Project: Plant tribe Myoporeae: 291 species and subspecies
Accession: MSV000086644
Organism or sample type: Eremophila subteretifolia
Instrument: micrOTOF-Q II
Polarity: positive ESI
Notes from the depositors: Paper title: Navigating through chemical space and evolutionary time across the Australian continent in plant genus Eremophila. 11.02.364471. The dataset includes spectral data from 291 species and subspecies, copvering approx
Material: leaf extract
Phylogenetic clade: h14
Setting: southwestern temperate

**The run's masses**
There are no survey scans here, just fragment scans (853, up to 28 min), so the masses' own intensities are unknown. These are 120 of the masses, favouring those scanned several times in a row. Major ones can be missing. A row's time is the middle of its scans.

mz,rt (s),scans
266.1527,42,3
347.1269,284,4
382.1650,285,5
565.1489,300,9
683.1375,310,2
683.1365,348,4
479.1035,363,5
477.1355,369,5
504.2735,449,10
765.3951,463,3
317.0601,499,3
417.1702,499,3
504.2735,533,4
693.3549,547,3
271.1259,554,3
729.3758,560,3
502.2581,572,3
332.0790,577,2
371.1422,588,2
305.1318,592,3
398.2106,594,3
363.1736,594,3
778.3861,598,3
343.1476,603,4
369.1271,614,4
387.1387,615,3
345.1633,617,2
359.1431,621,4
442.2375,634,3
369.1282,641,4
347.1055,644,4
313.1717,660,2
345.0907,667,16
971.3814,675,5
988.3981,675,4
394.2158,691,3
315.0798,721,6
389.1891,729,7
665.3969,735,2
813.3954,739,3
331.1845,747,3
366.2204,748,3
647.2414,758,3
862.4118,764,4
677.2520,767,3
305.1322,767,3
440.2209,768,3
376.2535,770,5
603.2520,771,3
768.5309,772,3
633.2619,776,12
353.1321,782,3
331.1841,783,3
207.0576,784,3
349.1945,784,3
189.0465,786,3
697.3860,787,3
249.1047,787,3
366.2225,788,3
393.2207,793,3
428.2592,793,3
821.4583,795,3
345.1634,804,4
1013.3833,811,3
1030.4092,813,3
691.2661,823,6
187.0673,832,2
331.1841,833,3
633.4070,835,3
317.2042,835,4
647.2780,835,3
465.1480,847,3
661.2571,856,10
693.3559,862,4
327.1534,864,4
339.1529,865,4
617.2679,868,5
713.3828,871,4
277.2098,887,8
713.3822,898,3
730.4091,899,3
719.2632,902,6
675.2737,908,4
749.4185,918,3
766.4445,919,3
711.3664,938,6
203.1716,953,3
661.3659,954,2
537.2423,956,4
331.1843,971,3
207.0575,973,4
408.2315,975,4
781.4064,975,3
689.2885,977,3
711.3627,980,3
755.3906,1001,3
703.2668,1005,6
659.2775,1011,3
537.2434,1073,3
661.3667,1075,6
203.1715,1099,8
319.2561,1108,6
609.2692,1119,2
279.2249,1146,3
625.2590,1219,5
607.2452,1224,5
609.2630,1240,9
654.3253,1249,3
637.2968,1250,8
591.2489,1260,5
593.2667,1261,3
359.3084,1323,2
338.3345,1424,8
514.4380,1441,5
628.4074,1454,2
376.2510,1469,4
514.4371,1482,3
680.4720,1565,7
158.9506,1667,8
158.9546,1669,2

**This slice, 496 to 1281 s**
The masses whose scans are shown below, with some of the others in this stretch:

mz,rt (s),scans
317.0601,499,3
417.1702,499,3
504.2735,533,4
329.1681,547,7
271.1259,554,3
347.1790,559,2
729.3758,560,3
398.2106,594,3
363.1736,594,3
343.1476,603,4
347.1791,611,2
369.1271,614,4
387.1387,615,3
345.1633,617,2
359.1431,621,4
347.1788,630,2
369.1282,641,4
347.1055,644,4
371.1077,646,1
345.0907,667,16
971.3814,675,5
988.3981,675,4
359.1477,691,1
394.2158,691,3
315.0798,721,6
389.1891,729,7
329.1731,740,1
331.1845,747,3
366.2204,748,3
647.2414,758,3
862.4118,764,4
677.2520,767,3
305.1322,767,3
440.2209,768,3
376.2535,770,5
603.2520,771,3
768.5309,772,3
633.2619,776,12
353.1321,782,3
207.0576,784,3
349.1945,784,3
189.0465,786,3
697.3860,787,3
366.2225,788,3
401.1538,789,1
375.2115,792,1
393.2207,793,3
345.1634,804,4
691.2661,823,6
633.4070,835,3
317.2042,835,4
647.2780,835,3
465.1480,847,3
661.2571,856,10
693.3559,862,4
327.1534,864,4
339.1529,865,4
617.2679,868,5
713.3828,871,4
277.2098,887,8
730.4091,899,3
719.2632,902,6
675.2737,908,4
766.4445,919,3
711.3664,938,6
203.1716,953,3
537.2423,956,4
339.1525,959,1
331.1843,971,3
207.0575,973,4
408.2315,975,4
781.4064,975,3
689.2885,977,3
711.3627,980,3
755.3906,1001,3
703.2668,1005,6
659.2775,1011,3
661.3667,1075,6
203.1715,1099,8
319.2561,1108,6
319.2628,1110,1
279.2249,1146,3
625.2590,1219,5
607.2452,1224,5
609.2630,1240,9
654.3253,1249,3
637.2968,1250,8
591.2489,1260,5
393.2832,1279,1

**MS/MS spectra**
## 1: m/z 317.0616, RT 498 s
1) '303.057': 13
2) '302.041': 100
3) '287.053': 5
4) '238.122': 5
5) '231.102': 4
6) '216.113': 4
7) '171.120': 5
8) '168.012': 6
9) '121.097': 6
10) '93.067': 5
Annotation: Tentative composition C16H13O7+. A better scan would help confirm this.
Peak formulas, by exact mass: m/z 287.053 C15H11O6+ loss of CH2O

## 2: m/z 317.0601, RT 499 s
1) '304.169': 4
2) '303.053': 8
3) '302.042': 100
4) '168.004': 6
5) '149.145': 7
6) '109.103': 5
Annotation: Tentative composition C16H13O7+.
Peak formulas, by exact mass: m/z 303.053 C15H11O7+ loss of CH2

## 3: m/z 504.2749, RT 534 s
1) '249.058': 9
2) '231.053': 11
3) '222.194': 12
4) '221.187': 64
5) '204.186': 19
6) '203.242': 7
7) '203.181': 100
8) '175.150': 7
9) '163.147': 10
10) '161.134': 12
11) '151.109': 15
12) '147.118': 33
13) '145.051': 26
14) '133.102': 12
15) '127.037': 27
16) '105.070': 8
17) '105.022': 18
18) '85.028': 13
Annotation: C24H42NO10+; most likely C24H38O10 as [M+NH4]+. No structure assigned. Class: Prenol lipids. A better scan would help confirm this.
Peak formulas, by exact mass: m/z 85.028 C4H5O2+; m/z 105.070 C8H9+; m/z 127.037 C6H7O3+; m/z 133.102 C10H13+; m/z 145.051 C6H9O4+; m/z 147.118 C11H15+; m/z 161.134 C12H17+; m/z 163.147 C12H19+; m/z 203.181 C15H23+

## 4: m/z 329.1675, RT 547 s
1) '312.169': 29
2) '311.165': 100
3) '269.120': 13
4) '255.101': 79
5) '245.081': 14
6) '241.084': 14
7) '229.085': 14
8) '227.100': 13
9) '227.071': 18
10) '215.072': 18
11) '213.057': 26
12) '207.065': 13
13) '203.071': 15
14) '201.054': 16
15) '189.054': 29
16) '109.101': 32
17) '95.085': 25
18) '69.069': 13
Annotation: Reads as metal adduct ion.

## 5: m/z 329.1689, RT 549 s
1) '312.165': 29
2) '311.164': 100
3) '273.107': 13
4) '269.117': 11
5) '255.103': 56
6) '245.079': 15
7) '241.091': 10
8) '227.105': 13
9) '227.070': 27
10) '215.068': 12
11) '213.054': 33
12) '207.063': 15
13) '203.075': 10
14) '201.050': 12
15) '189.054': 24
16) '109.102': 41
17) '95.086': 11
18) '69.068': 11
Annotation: C20H25O4+; most likely C20H24O4 as [M+H]+. No structure assigned.
Peak formulas, by exact mass: m/z 69.068 C5H9+; m/z 95.086 C7H11+; m/z 109.102 C8H13+; m/z 189.054 C11H9O3+; m/z 207.063 C11H11O4+; m/z 213.054 C13H9O3+; m/z 215.068 C13H11O3+; m/z 227.070 C14H11O3+; m/z 227.105 C15H15O2+; m/z 245.079 C14H13O4+ loss of C6H12; m/z 255.103 C16H15O3+ loss of C4H10O; m/z 269.117 C17H17O3+ loss of C3H8O; m/z 311.164 C20H23O3+ loss of H2O

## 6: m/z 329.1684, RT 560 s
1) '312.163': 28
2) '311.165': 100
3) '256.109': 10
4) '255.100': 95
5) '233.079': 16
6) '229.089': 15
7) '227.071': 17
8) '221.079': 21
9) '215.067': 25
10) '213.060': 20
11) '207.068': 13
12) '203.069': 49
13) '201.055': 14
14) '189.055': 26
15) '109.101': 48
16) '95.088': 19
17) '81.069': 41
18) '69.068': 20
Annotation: Reads as metal adduct ion.

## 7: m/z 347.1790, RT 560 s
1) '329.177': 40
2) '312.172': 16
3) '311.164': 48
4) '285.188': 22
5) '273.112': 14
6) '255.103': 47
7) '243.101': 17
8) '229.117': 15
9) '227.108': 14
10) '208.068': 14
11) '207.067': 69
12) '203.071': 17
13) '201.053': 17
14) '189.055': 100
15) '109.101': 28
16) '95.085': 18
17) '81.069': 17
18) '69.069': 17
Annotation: Tentative composition C20H27O5+.
Peak formulas, by exact mass: m/z 69.069 C5H9+; m/z 81.069 C6H9+; m/z 95.085 C7H11+; m/z 109.101 C8H13+; m/z 189.055 C11H9O3+; m/z 201.053 C12H9O3+; m/z 203.071 C12H11O3+; m/z 207.067 C11H11O4+; m/z 227.108 C15H15O2+; m/z 243.101 C15H15O3+; m/z 273.112 C16H17O4+ loss of C4H10O; m/z 311.164 C20H23O3+ loss of 2 H2O; m/z 329.177 C20H25O4+ loss of H2O

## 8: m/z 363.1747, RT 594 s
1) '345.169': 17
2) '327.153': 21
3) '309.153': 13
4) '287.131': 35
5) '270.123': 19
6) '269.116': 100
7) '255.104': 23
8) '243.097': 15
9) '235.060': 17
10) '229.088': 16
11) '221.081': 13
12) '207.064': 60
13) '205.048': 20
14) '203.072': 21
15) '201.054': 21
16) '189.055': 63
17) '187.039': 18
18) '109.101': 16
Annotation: Tentative composition C18H28NaO6+. The call may need more than this one scan.
Peak formulas, by exact mass: m/z 109.101 C8H13+; m/z 187.039 C11H7O3+; m/z 189.055 C11H9O3+; m/z 201.054 C10H10NaO3+; m/z 205.048 C9H10NaO4+; m/z 221.081 C12H13O4+; m/z 235.060 C10H12NaO5+; m/z 243.097 C13H16NaO3+; m/z 345.169 C18H26NaO5+ loss of H2O

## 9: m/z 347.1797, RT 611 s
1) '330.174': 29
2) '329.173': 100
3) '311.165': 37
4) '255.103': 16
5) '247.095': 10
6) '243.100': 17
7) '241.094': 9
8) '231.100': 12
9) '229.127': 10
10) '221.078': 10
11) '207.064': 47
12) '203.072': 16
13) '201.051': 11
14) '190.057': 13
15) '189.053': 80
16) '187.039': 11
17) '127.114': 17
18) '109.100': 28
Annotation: Tentative composition C20H27O5+.
Peak formulas, by exact mass: m/z 109.100 C8H13+; m/z 187.039 C11H7O3+; m/z 189.053 C11H9O3+; m/z 203.072 C12H11O3+; m/z 207.064 C11H11O4+; m/z 231.100 C14H15O3+; m/z 243.100 C15H15O3+; m/z 247.095 C14H15O4+; m/z 311.165 C20H23O3+ loss of 2 H2O; m/z 329.173 C20H25O4+ loss of H2O

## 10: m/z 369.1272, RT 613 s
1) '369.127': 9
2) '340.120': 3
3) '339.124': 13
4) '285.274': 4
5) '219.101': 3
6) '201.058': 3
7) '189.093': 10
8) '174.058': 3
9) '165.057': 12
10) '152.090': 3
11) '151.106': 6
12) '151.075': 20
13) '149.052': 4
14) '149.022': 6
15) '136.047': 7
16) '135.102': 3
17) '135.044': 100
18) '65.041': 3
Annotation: C21H21O6+; most likely C21H20O6 as [M+H]+. No structure assigned.
Structure candidates for C21H20O6 [M+H]+, most likely first: Kaerophyllin, COc1ccc(C=C2C(=O)OCC2Cc2ccc3c(c2)OCO3)cc1OC (0.13); not listed (0.87)
Peak formulas, by exact mass: m/z 135.044 C8H7O2+; m/z 149.022 C8H5O3+; m/z 151.075 C9H11O2+; m/z 189.093 C12H13O2+; m/z 339.124 C20H19O5+ loss of CH2O

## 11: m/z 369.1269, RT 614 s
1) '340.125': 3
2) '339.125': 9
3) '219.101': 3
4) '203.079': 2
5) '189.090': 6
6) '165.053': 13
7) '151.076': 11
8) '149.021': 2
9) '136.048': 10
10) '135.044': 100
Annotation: C21H21O6+; most likely C21H20O6 as [M+H]+. No structure assigned.
Structure candidates for C21H20O6 [M+H]+, most likely first: Kaerophyllin, COc1ccc(C=C2C(=O)OCC2Cc2ccc3c(c2)OCO3)cc1OC (0.14); not listed (0.86)
Peak formulas, by exact mass: m/z 135.044 C8H7O2+; m/z 151.076 C9H11O2+; m/z 165.053 C9H9O3+; m/z 189.090 C12H13O2+; m/z 339.125 C20H19O5+ loss of CH2O

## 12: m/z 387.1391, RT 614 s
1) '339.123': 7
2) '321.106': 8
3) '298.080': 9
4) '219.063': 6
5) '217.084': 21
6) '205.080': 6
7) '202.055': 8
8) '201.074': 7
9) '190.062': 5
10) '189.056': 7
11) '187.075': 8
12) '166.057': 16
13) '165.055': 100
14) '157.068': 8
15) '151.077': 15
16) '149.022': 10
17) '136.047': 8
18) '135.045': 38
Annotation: Tentative composition C21H23O7+. This ion alone may not settle the call.
Peak formulas, by exact mass: m/z 135.045 C8H7O2+; m/z 149.022 C8H5O3+; m/z 151.077 C9H11O2+; m/z 165.055 C9H9O3+; m/z 187.075 C12H11O2+; m/z 189.056 C11H9O3+; m/z 201.074 C9H13O5+; m/z 217.084 C13H13O3+; m/z 219.063 C12H11O4+; m/z 339.123 C20H19O5+ loss of CH4O2

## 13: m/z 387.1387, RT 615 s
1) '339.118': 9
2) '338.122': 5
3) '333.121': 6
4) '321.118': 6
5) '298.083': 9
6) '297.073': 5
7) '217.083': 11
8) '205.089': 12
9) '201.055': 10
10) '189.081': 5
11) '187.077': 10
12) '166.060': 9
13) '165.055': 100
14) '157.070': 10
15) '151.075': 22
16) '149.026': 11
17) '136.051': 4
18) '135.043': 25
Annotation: Tentative composition C21H23O7+. This ion alone may not settle the call.
Peak formulas, by exact mass: m/z 135.043 C8H7O2+; m/z 151.075 C9H11O2+; m/z 165.055 C9H9O3+; m/z 187.077 C12H11O2+; m/z 201.055 C12H9O3+; m/z 297.073 C17H13O5+ loss of C4H10O2

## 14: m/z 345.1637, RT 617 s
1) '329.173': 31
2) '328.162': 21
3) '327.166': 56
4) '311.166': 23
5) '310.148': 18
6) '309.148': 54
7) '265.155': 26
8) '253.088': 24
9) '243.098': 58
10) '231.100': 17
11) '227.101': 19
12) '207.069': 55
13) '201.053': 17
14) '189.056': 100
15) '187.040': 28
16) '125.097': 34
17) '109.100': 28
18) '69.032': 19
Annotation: Tentative composition C20H25O5+.

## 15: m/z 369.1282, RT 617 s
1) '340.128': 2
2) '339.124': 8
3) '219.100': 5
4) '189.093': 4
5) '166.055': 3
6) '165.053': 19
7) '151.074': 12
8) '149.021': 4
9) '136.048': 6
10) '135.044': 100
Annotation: C21H21O6+; most likely C21H20O6 as [M+H]+. No structure assigned.
Structure candidates for C21H20O6 [M+H]+, most likely first: Kaerophyllin, COc1ccc(C=C2C(=O)OCC2Cc2ccc3c(c2)OCO3)cc1OC (0.14); not listed (0.86)
Peak formulas, by exact mass: m/z 135.044 C8H7O2+; m/z 151.074 C9H11O2+; m/z 165.053 C9H9O3+; m/z 189.093 C12H13O2+; m/z 219.100 C13H15O3+; m/z 339.124 C20H19O5+ loss of CH2O

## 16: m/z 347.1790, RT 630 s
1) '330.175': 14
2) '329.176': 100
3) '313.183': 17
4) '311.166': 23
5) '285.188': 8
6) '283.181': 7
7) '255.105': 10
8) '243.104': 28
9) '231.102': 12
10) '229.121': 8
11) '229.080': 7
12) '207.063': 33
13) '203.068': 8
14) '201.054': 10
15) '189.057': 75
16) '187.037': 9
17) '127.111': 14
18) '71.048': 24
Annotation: Tentative composition C20H27O5+.
Peak formulas, by exact mass: m/z 71.048 C4H7O+; m/z 127.111 C8H15O+; m/z 187.037 C11H7O3+; m/z 201.054 C12H9O3+; m/z 203.068 C12H11O3+; m/z 207.063 C11H11O4+; m/z 229.121 C15H17O2+; m/z 231.102 C14H15O3+; m/z 243.104 C15H15O3+; m/z 285.188 C19H25O2+ loss of CH2O3; m/z 311.166 C20H23O3+ loss of 2 H2O; m/z 329.176 C20H25O4+ loss of H2O

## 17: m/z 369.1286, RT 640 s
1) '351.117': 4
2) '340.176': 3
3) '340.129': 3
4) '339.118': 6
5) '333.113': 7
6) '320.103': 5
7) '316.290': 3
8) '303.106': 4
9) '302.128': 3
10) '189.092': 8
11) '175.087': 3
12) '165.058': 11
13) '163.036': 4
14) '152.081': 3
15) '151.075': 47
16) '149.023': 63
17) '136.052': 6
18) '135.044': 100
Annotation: C21H21O6+; most likely C21H20O6 as [M+H]+. No structure assigned.
Structure candidates for C21H20O6 [M+H]+, most likely first: Kaerophyllin, COc1ccc(C=C2C(=O)OCC2Cc2ccc3c(c2)OCO3)cc1OC (0.13); not listed (0.87)
Peak formulas, by exact mass: m/z 135.044 C8H7O2+; m/z 149.023 C8H5O3+; m/z 151.075 C9H11O2+; m/z 189.092 C12H13O2+; m/z 333.113 C21H17O4+ loss of 2 H2O; m/z 339.118 C20H19O5+ loss of CH2O

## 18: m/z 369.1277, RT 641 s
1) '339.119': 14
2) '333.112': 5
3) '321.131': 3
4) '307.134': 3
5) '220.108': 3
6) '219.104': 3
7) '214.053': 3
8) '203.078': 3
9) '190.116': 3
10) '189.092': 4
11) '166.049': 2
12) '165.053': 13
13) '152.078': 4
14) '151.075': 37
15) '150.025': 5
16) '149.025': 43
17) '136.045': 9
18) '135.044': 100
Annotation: C21H21O6+; most likely C21H20O6 as [M+H]+. No structure assigned.
Structure candidates for C21H20O6 [M+H]+, most likely first: Kaerophyllin, COc1ccc(C=C2C(=O)OCC2Cc2ccc3c(c2)OCO3)cc1OC (0.14); not listed (0.86)
Peak formulas, by exact mass: m/z 135.044 C8H7O2+; m/z 149.025 C8H5O3+; m/z 151.075 C9H11O2+; m/z 165.053 C9H9O3+; m/z 189.092 C12H13O2+; m/z 333.112 C21H17O4+ loss of 2 H2O; m/z 339.119 C20H19O5+ loss of CH2O

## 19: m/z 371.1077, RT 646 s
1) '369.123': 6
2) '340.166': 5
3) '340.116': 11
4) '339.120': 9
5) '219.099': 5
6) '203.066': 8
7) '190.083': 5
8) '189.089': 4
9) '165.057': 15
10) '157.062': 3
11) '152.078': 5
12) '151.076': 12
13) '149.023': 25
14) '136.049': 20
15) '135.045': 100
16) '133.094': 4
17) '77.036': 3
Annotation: Tentative composition C20H19O7+. This ion alone may not settle the call.
Peak formulas, by exact mass: m/z 135.045 C8H7O2+; m/z 149.023 C8H5O3+; m/z 151.076 C9H11O2+; m/z 189.089 C12H13O2+; m/z 219.099 C13H15O3+

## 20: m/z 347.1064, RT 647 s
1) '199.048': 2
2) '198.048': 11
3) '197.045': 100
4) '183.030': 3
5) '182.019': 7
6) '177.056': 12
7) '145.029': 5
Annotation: Tentative composition C18H19O7+.
Peak formulas, by exact mass: m/z 145.029 C9H5O2+; m/z 177.056 C10H9O3+; m/z 197.045 C9H9O5+

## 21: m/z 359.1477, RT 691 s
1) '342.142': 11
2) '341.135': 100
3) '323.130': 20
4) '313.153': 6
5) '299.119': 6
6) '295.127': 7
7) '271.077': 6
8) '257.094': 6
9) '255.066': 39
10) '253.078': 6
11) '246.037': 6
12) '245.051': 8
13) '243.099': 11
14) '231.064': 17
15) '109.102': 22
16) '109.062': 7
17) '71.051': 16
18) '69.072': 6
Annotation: Tentative composition C20H23O6+.
Peak formulas, by exact mass: m/z 71.051 C4H7O+; m/z 109.102 C8H13+; m/z 231.064 C13H11O4+; m/z 243.099 C15H15O3+; m/z 255.066 C15H11O4+; m/z 257.094 C19H13O+; m/z 271.077 C19H11O2+; m/z 323.130 C20H19O4+ loss of 2 H2O; m/z 341.135 C20H21O5+ loss of H2O

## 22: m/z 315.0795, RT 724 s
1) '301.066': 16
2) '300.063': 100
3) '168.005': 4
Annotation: Reads as metal adduct ion.

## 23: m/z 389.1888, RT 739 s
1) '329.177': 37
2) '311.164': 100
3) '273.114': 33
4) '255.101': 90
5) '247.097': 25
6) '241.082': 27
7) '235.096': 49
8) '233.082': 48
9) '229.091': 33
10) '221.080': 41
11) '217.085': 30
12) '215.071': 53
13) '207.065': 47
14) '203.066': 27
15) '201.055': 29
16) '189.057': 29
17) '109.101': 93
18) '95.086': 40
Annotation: Reads as metal adduct ion.

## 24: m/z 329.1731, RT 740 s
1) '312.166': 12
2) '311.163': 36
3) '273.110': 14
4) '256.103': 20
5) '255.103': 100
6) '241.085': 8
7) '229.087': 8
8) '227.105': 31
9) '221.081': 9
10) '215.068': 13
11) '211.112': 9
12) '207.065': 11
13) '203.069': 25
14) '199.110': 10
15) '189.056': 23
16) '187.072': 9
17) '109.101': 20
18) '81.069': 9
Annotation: Tentative composition C20H25O4+. A better scan would help confirm this.
Peak formulas, by exact mass: m/z 81.069 C6H9+; m/z 109.101 C8H13+; m/z 189.056 C11H9O3+; m/z 199.110 C14H15O+; m/z 203.069 C12H11O3+; m/z 207.065 C11H11O4+; m/z 211.112 C15H15O+; m/z 215.068 C13H11O3+; m/z 221.081 C12H13O4+; m/z 227.105 C15H15O2+; m/z 229.087 C14H13O3+; m/z 241.085 C15H13O3+ loss of C5H12O; m/z 255.103 C16H15O3+ loss of C4H10O; m/z 273.110 C16H17O4+ loss of C4H8; m/z 311.163 C20H23O3+ loss of H2O

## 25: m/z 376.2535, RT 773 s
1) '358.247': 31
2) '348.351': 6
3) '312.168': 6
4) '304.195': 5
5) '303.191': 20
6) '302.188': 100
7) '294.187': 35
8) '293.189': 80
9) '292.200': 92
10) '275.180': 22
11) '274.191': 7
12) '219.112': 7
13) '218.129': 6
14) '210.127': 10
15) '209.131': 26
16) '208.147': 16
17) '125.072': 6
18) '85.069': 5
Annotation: Tentative composition C21H34N3O3+.
Structure candidates for C21H33N3O3 [M+H]+, most likely first: CC(C)(C)C(=O)Nc1cc(NC(=O)C(C)(C)C)cc(NC(=O)C(C)(C)C)c1 (0.43); CC(C)CC(=O)Nc1cc(NC(=O)C(C)(C)C)cc(NC(=O)C(C)(C)C)c1 (0.04); not listed (0.53)
Peak formulas, by exact mass: m/z 125.072 C6H9N2O+; m/z 218.129 C12H16N3O+; m/z 219.112 C12H15N2O2+; m/z 274.191 C16H24N3O+; m/z 292.200 C16H26N3O2+ loss of C5H8O; m/z 294.187 C20H24NO+; m/z 302.188 C17H24N3O2+ loss of C4H10O; m/z 358.247 C21H32N3O2+ loss of H2O

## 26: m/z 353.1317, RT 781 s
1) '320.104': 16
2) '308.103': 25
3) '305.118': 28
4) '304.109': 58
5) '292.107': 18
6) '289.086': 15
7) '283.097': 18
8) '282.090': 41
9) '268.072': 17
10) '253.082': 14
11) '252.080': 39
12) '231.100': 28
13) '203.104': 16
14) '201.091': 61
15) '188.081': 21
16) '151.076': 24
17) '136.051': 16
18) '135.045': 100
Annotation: Likely calcium adduct ion: CaC13H29O6S+.

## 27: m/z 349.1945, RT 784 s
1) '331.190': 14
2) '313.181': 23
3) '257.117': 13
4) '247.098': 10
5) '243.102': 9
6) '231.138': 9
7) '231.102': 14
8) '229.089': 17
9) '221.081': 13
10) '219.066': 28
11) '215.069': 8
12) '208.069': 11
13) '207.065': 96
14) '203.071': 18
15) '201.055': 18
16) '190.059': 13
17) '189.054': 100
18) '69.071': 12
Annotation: Tentative composition C18H30NaO5+. The call may need more than this one scan.

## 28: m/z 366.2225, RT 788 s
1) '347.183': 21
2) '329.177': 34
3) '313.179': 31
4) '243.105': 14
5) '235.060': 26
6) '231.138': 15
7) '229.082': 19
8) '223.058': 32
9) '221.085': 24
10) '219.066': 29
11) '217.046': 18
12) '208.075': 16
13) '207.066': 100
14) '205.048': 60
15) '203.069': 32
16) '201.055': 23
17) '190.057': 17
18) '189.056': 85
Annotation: Likely CC(C)=CCCC(C)C1c2cc(C(=O)O)c(O)c(O)c2C(C)CC1O (C20H28O5, [M+NH4]+). Much of the strong signal is not assigned to this ion.

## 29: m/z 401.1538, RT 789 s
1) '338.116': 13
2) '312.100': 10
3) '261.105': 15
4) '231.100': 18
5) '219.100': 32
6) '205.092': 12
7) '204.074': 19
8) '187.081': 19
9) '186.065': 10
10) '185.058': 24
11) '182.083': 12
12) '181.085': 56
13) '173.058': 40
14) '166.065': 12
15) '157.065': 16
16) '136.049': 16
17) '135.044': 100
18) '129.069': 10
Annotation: Likely calcium adduct ion: CaC17H29O8+.

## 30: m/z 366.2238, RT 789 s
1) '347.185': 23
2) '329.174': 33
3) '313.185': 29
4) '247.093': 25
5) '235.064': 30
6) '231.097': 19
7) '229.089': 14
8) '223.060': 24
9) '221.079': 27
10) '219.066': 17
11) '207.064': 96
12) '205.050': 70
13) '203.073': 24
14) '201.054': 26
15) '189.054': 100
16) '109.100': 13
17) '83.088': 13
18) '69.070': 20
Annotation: Tentative composition C20H32NO5+.
Peak formulas, by exact mass: m/z 69.070 C5H9+; m/z 109.100 C8H13+; m/z 189.054 C11H9O3+; m/z 201.054 C12H9O3+; m/z 207.064 C11H11O4+; m/z 221.079 C12H13O4+; m/z 223.060 C11H11O5+

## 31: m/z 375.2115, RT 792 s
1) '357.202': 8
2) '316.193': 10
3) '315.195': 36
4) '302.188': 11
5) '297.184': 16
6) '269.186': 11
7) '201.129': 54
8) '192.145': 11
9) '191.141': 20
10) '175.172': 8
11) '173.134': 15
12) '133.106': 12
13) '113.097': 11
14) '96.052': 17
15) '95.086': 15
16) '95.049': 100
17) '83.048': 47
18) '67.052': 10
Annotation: Tentative composition C22H31O5+.
Peak formulas, by exact mass: m/z 83.048 C5H7O+; m/z 95.049 C6H7O+; m/z 95.086 C7H11+; m/z 113.097 C7H13O+; m/z 173.134 C13H17+; m/z 191.141 C13H19O+; m/z 201.129 C14H17O+; m/z 297.184 C20H25O2+ loss of C2H6O3; m/z 315.195 C20H27O3+ loss of C2H4O2; m/z 357.202 C22H29O4+ loss of H2O

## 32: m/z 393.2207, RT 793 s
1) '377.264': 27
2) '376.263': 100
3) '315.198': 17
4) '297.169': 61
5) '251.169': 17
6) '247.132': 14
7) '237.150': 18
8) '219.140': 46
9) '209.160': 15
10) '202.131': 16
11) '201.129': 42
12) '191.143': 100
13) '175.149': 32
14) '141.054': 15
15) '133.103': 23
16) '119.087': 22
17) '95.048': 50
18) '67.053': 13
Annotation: Tentative composition C29H29O+. May be an in-source fragment. Much of the strong signal is not assigned to this ion.

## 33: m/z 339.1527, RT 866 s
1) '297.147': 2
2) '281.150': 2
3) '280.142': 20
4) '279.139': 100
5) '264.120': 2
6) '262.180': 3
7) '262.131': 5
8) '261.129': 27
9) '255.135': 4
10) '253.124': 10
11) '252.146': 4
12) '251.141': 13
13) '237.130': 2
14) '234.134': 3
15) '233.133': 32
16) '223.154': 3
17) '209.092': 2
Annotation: Reads as metal adduct ion.

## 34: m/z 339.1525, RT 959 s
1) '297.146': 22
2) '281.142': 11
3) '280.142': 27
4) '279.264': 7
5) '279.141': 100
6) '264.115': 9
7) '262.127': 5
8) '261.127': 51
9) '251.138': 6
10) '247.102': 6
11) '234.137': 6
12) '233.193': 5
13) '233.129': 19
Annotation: Reads as metal adduct ion.

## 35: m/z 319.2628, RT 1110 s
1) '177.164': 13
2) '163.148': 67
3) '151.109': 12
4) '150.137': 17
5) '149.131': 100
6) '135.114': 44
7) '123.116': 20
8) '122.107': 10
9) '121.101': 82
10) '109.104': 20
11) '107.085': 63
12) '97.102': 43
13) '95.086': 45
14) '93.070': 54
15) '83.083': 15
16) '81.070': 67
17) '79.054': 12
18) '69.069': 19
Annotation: C21H35O2+; most likely C21H34O2 as [M+H]+. No structure assigned.
Peak formulas, by exact mass: m/z 69.069 C5H9+; m/z 79.054 C6H7+; m/z 81.070 C6H9+; m/z 93.070 C7H9+; m/z 95.086 C7H11+; m/z 97.102 C7H13+; m/z 107.085 C8H11+; m/z 121.101 C9H13+; m/z 123.116 C9H15+; m/z 149.131 C11H17+; m/z 163.148 C12H19+; m/z 177.164 C13H21+

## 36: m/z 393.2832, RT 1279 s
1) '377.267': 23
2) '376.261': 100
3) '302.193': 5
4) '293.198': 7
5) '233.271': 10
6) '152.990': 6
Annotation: Tentatively CC(C)(C)C(=O)Nc1cc(NC(=O)C(C)(C)C)cc(NC(=O)C(C)(C)C)c1 or a related isomer (C21H33N3O3, [M+NH4]+). Class: Benzene and substituted derivatives.
Structure candidates for C21H33N3O3 [M+NH4]+, most likely first: CC(C)(C)C(=O)Nc1cc(NC(=O)C(C)(C)C)cc(NC(=O)C(C)(C)C)c1 (0.37); N-[3,5-bis(2-methylbutanoylamino)phenyl]-2-methylbutanamide, CCC(C)C(=O)Nc1cc(NC(=O)C(C)CC)cc(NC(=O)C(C)CC)c1 (0.05); not listed (0.58)
Peak formulas, by exact mass: m/z 376.261 C21H34N3O3+ loss of NH3

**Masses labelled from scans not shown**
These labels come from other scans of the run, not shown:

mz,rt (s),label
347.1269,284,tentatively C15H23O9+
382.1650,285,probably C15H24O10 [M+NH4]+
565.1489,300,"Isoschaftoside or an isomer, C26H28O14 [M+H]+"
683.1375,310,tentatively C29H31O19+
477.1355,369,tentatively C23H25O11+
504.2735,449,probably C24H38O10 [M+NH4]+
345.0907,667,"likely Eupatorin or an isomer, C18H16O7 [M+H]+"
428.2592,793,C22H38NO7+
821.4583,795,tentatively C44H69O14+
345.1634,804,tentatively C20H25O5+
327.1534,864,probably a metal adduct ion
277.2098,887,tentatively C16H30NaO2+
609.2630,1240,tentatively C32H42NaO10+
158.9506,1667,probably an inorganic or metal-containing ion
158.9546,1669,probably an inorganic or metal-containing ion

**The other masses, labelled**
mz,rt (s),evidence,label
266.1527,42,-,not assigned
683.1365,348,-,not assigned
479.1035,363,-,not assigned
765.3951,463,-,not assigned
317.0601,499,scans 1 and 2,tentatively C16H13O7+
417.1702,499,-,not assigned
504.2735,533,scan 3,probably C24H38O10 [M+NH4]+
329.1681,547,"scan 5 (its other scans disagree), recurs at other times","probably C20H24O4 [M+H]+ (perhaps background, or a peak's tail)"
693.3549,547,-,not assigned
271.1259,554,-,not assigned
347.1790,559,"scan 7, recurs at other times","tentatively C20H27O5+ (perhaps background, or a peak's tail)"
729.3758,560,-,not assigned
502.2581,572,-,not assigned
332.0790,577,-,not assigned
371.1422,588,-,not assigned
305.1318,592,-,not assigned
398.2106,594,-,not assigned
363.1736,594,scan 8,tentatively C18H28NaO6+
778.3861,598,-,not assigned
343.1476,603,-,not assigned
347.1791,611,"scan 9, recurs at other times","tentatively C20H27O5+ (perhaps background, or a peak's tail)"
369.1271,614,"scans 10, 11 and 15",probably C21H20O6 [M+H]+
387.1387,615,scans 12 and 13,tentatively C21H23O7+
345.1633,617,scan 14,tentatively C20H25O5+
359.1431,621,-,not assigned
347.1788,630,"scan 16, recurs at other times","tentatively C20H27O5+ (perhaps background, or a peak's tail)"
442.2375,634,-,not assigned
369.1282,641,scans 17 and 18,probably C21H20O6 [M+H]+
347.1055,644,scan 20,tentatively C18H19O7+
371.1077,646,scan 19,tentatively C20H19O7+
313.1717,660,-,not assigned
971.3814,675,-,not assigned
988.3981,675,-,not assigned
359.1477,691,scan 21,tentatively C20H23O6+
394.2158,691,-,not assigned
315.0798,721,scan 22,probably a metal adduct ion
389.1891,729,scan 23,probably a metal adduct ion
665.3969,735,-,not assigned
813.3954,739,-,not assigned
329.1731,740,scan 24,tentatively C20H25O4+
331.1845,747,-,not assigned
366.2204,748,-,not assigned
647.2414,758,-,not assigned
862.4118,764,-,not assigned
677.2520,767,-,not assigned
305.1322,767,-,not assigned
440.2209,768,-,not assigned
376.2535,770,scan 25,tentatively C21H34N3O3+
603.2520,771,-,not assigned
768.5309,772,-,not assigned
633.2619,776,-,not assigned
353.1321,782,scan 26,probably a calcium adduct ion
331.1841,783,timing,probably [M+H-H2O]+ of the molecule that gives 366.2225 (C20H28O5)
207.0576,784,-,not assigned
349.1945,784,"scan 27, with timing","tentatively C18H30NaO5+, though it may just be [M+H]+ of the molecule that gives 366.2225 (C20H28O5)"
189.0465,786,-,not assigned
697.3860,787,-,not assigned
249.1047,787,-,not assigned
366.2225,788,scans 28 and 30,"likely CC(C)=CCCC(C)C1c2cc(C(=O)O)c(O)c(O)c2C(C)CC1O, C20H28O5 [M+NH4]+ (the spectrum may be mixed)"
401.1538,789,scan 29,probably a calcium adduct ion
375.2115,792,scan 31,tentatively C22H31O5+
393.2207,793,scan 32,tentatively C29H29O+ (the spectrum may be mixed)
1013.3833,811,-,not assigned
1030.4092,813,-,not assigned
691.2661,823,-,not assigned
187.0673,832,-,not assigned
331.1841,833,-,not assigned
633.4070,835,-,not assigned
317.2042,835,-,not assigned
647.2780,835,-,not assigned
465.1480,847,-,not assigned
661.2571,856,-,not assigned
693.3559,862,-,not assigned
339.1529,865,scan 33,probably a metal adduct ion
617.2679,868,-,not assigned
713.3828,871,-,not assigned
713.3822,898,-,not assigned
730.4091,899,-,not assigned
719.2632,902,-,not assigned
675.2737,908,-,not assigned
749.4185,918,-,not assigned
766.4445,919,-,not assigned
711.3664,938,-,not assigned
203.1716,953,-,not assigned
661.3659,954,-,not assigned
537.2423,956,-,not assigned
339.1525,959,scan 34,probably a metal adduct ion
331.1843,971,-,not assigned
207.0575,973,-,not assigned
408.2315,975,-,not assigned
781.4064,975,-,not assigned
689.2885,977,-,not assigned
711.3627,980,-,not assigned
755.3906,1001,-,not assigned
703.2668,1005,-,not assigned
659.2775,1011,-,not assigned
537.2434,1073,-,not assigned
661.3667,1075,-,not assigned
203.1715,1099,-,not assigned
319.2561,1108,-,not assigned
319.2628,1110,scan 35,probably C21H34O2 [M+H]+
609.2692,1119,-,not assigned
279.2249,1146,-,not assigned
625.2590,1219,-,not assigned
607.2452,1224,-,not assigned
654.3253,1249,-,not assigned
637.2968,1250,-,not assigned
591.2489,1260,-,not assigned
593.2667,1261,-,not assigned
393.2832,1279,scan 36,"tentatively CC(C)(C)C(=O)Nc1cc(NC(=O)C(C)(C)C)cc(NC(=O)C(C)(C)C)c1 or an isomer, C21H33N3O3 [M+NH4]+, usually a lab contaminant"
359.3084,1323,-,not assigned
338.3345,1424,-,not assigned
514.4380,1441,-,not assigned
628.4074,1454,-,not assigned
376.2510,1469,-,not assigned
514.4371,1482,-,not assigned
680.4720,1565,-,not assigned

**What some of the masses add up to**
- At 788 s, 2 masses probably come from one molecule, likely CC(C)=CCCC(C)C1c2cc(C(=O)O)c(O)c(O)c2C(C)CC1O (C20H28O5): 366.2225 [M+NH4]+ and 331.1841 [M+H-H2O]+.